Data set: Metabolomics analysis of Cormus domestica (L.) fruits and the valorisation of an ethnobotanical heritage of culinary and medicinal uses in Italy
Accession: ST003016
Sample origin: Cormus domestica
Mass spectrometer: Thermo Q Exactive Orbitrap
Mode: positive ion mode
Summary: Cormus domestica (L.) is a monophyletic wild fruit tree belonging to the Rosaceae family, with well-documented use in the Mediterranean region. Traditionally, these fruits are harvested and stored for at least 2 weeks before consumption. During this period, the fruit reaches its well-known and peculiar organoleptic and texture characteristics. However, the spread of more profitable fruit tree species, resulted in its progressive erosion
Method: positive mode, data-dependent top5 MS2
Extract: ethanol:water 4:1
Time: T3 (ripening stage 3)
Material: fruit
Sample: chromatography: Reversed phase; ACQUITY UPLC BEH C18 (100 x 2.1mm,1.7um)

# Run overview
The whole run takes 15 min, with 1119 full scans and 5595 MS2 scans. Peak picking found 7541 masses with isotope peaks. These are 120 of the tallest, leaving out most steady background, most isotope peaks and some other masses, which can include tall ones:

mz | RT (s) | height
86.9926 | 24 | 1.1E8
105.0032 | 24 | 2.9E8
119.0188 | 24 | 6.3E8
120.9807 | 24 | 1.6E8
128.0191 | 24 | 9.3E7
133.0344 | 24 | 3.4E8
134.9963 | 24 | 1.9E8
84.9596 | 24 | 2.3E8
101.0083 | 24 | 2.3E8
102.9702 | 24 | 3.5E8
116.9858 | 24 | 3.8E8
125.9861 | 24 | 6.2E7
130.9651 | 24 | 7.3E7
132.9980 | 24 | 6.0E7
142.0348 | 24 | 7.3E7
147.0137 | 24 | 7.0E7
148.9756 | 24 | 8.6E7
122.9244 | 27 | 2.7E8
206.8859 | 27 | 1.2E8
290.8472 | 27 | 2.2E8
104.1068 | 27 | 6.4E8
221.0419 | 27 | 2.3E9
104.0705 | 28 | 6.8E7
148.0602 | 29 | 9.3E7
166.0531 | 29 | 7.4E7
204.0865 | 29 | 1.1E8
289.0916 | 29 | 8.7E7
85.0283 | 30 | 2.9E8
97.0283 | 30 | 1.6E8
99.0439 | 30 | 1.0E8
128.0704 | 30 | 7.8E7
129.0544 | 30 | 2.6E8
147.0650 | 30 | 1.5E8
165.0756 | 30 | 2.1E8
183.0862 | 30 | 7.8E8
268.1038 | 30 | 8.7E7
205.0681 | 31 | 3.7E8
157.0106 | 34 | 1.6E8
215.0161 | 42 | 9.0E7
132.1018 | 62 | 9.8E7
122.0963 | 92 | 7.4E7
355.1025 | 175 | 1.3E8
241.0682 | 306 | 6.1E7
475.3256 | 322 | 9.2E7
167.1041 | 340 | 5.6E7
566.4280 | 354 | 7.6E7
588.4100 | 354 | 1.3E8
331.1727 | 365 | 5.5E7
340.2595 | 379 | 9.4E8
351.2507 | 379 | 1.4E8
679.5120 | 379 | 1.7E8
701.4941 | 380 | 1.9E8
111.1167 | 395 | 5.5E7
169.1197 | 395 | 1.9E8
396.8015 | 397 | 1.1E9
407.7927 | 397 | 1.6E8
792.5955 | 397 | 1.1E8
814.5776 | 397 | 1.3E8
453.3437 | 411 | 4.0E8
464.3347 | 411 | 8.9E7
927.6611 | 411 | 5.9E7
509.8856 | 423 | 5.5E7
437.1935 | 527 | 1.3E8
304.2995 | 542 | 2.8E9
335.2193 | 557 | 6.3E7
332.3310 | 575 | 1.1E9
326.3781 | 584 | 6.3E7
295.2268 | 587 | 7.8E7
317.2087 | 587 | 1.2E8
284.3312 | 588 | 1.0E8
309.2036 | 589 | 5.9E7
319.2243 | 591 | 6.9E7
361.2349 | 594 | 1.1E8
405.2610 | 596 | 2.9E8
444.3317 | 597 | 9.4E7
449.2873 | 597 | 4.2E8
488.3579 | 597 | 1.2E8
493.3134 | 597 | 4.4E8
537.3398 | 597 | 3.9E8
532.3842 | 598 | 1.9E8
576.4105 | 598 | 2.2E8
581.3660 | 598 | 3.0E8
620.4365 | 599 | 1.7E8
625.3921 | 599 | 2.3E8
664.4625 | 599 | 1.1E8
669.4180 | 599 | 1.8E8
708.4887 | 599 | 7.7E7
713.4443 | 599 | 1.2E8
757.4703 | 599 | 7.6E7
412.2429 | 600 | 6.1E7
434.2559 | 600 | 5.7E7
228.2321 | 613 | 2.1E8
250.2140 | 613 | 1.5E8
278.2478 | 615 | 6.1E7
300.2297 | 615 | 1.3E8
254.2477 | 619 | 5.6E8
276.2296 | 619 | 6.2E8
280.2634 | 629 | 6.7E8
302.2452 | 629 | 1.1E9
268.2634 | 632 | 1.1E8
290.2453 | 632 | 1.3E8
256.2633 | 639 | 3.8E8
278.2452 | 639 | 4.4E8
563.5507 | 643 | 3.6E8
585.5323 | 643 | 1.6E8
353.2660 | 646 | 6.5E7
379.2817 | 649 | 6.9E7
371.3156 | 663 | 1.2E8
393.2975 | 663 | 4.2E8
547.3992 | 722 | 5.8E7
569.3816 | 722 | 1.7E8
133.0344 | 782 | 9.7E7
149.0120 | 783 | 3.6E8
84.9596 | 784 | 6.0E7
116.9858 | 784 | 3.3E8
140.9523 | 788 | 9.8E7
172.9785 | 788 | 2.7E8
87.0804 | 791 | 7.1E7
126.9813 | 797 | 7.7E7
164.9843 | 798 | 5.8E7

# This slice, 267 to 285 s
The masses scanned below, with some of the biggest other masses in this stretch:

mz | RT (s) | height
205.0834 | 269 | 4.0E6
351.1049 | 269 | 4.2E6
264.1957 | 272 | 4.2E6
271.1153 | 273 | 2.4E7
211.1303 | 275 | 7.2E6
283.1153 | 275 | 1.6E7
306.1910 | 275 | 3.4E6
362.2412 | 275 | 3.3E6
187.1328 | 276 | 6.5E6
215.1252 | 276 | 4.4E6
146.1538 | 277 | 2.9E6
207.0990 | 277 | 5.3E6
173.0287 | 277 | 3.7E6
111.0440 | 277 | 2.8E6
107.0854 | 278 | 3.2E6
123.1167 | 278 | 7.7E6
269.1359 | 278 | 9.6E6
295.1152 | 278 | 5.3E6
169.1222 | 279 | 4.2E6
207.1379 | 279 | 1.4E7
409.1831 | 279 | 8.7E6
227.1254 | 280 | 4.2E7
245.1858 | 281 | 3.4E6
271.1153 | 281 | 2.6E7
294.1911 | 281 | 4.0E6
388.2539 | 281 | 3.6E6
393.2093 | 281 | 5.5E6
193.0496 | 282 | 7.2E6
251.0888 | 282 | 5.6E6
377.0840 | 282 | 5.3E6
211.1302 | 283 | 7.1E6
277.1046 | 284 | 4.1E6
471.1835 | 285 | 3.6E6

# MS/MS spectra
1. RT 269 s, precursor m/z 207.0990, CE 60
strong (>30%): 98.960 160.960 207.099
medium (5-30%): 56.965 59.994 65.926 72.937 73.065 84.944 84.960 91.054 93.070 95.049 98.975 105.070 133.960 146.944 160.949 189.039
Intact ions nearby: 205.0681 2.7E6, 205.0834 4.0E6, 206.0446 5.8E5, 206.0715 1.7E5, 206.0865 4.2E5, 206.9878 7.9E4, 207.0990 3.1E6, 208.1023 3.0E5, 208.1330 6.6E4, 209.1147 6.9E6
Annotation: Ion formula probably C10H16NaO3+. A better scan would help confirm this. Much of the strong signal is not assigned to this ion.

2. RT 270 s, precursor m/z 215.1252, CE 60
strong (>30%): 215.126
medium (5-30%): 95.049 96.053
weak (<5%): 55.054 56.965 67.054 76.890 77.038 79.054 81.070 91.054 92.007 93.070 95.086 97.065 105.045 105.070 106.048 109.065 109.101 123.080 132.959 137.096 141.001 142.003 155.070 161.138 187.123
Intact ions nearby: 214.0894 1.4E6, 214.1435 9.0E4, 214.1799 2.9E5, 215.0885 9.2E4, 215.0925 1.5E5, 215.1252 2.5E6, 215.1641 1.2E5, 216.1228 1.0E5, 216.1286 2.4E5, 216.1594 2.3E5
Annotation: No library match. No confident formula. By mass alone: 155.070 C8H11O3+, 105.045 C6H5N2+.

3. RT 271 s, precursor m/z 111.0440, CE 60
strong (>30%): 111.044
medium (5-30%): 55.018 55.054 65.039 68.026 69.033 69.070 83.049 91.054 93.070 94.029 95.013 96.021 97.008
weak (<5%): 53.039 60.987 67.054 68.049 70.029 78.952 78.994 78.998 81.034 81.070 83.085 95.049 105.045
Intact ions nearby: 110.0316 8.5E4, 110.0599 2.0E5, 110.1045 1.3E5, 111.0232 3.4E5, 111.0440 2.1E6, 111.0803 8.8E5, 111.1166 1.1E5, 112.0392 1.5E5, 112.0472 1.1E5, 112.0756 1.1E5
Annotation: C6H7O2+; most likely C6H6O2 as [M+H]+. No structure assigned.
Possible structures for C6H6O2 [M+H]+ (probability): 6% 2-Acetylfuran, CC(=O)c1ccco1; 6% Hydroquinone, Oc1ccc(O)cc1; 6% Resorcinol, Oc1cccc(O)c1; 4% Catechol, Oc1ccccc1O; 78% not listed

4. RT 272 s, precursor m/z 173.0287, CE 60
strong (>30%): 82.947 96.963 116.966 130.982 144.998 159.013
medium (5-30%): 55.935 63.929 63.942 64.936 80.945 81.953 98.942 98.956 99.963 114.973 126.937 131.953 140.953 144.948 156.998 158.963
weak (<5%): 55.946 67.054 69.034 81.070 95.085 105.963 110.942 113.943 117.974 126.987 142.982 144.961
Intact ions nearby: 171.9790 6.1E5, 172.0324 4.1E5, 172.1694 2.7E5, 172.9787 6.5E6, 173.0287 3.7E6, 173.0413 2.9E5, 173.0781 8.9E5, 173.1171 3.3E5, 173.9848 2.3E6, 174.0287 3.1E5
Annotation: Reads as inorganic or metal-containing ion. The spectrum may be mixed.

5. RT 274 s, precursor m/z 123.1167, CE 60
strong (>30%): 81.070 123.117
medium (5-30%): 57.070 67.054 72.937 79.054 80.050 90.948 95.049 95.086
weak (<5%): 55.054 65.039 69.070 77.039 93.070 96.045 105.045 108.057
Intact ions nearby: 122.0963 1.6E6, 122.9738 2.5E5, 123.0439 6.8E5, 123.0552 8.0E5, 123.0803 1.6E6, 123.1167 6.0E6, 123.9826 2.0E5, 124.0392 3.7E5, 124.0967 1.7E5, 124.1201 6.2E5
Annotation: Ion formula C9H15+; adduct and structure open.

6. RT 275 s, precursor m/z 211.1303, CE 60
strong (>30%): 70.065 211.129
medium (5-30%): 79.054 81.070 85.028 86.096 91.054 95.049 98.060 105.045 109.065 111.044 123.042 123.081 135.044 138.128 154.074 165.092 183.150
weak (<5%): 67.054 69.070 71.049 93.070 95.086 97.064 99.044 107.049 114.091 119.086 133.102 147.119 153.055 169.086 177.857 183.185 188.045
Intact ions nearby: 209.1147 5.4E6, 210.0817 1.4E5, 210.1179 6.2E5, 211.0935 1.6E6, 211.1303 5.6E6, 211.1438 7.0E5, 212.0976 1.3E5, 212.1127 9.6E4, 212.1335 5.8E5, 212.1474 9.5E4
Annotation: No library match. No confident formula. By mass alone: 138.128 C9H16N+, 86.096 C5H12N+.

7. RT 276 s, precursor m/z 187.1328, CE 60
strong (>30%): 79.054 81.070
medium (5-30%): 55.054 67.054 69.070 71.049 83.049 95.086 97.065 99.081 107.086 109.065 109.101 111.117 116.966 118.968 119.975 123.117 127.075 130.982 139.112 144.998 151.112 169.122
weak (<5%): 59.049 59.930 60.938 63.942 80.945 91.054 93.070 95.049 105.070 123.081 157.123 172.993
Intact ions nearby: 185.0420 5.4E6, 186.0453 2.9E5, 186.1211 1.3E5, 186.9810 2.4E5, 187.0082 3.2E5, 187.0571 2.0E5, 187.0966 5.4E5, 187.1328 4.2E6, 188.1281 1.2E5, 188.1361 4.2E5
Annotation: Ion formula C10H19O3+; adduct and structure open.

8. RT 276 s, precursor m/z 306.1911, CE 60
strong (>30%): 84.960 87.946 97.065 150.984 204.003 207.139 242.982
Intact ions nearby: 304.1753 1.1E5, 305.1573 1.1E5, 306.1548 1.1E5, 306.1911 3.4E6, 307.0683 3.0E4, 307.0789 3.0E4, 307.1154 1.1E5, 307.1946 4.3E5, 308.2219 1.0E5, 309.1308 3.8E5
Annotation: Ion formula C14H28NO6+; adduct and structure open. A better scan would help confirm this. Much of the strong signal is not assigned to this ion.

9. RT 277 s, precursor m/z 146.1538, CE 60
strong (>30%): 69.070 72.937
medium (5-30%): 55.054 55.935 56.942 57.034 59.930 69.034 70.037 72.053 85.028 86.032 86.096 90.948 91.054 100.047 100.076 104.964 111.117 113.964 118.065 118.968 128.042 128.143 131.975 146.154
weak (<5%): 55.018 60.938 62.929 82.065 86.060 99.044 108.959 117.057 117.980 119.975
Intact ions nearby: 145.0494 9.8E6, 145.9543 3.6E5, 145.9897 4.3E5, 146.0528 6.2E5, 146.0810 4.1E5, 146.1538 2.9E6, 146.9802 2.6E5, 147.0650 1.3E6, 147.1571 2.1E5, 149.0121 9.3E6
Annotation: C8H20NO+; most likely C8H19NO as [M+H]+. No structure assigned.

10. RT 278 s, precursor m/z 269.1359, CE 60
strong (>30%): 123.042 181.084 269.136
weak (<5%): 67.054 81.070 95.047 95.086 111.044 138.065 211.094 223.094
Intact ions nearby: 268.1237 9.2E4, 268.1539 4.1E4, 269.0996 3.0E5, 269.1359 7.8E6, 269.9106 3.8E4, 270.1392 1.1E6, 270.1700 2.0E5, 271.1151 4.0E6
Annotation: Ion formula probably C12H22NaO5+.

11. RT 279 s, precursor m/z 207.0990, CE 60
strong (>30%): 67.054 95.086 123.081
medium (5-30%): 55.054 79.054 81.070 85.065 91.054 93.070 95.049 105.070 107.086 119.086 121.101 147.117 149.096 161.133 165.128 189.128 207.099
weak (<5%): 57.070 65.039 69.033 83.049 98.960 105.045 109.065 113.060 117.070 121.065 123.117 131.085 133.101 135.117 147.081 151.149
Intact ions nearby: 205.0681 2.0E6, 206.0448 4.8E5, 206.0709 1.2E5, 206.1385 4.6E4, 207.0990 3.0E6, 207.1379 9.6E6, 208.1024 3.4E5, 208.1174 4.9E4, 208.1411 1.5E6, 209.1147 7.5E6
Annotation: Ion formula probably C10H16NaO3+. A better scan would help confirm this. The spectrum may be mixed.

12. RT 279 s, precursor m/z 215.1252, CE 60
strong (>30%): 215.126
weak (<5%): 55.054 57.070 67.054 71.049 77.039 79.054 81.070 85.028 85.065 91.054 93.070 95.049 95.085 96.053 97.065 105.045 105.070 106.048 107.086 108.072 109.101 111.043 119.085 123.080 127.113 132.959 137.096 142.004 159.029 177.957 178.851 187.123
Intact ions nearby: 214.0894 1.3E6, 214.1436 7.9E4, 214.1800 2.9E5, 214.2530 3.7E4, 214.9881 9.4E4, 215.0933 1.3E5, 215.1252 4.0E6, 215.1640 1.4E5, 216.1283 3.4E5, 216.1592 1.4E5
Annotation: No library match. No confident formula. By mass alone: 105.045 C6H5N2+, 57.070 C4H9+.

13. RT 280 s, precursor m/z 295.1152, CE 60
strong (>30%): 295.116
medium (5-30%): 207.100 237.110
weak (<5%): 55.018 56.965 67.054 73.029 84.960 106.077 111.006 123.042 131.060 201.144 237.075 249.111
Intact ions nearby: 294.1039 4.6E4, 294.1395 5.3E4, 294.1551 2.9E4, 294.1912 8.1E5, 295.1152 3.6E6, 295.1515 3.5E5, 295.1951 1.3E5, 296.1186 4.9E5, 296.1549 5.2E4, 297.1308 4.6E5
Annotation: C13H20NaO6+; most likely C13H20O6 as [M+Na]+. No structure assigned.

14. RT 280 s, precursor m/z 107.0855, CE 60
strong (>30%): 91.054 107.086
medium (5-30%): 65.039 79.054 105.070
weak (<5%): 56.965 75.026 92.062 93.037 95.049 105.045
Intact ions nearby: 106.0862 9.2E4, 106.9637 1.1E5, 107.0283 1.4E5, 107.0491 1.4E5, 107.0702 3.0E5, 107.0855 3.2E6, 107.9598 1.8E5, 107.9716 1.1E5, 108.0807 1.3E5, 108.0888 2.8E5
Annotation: Ion formula C8H11+; adduct and structure open.

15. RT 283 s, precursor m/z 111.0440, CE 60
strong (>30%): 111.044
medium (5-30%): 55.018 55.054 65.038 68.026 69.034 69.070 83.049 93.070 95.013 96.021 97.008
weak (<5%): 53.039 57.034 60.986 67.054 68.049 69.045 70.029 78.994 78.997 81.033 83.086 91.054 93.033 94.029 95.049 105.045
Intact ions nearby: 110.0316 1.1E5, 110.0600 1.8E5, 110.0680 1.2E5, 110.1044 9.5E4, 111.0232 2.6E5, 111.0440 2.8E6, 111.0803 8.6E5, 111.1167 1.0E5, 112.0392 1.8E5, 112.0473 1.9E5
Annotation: C6H7O2+; most likely C6H6O2 as [M+H]+. No structure assigned.
Possible structures for C6H6O2 [M+H]+ (probability): 6% 2-Acetylfuran, CC(=O)c1ccco1; 6% Hydroquinone, Oc1ccc(O)cc1; 6% Resorcinol, Oc1cccc(O)c1; 4% Catechol, Oc1ccccc1O; 78% not listed

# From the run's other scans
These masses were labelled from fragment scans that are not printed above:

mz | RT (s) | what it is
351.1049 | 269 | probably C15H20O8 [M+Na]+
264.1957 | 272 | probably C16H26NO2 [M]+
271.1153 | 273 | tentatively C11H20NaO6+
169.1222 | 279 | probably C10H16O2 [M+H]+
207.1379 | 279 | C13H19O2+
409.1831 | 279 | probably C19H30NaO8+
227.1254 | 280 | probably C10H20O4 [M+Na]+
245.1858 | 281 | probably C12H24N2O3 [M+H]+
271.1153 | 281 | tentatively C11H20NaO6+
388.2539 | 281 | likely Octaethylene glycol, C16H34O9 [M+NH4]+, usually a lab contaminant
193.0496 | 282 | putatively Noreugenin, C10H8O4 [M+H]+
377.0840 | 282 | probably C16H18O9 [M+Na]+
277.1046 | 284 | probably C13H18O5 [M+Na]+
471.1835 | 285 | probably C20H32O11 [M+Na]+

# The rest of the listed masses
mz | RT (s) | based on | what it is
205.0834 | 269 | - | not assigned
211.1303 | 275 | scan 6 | not assigned
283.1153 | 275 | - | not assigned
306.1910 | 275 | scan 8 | probably C14H28NO6+ (the spectrum may be mixed)
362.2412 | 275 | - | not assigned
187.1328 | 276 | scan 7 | C10H19O3+
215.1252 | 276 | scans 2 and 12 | not assigned
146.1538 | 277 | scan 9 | probably C8H19NO [M+H]+
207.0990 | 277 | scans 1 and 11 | tentatively C10H16NaO3+ (the spectrum may be mixed)
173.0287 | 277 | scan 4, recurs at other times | probably an inorganic or metal-containing ion (perhaps background, or a peak's tail)
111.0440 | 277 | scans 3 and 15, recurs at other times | probably C6H6O2 [M+H]+ (perhaps background, or a peak's tail)
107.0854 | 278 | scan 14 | C8H11+
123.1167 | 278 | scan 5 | C9H15+
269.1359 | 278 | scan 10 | tentatively C12H22NaO5+
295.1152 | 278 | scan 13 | probably C13H20O6 [M+Na]+
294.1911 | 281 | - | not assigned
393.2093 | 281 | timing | probably [M+Na]+ of the molecule that gives 388.2539 (likely Octaethylene glycol), usually a lab contaminant
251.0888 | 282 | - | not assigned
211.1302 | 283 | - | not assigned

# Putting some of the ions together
- At 281 s, 2 masses probably come from one molecule, likely Octaethylene glycol (C16H34O9), usually a lab contaminant: 388.2539 [M+NH4]+ and 393.2093 [M+Na]+.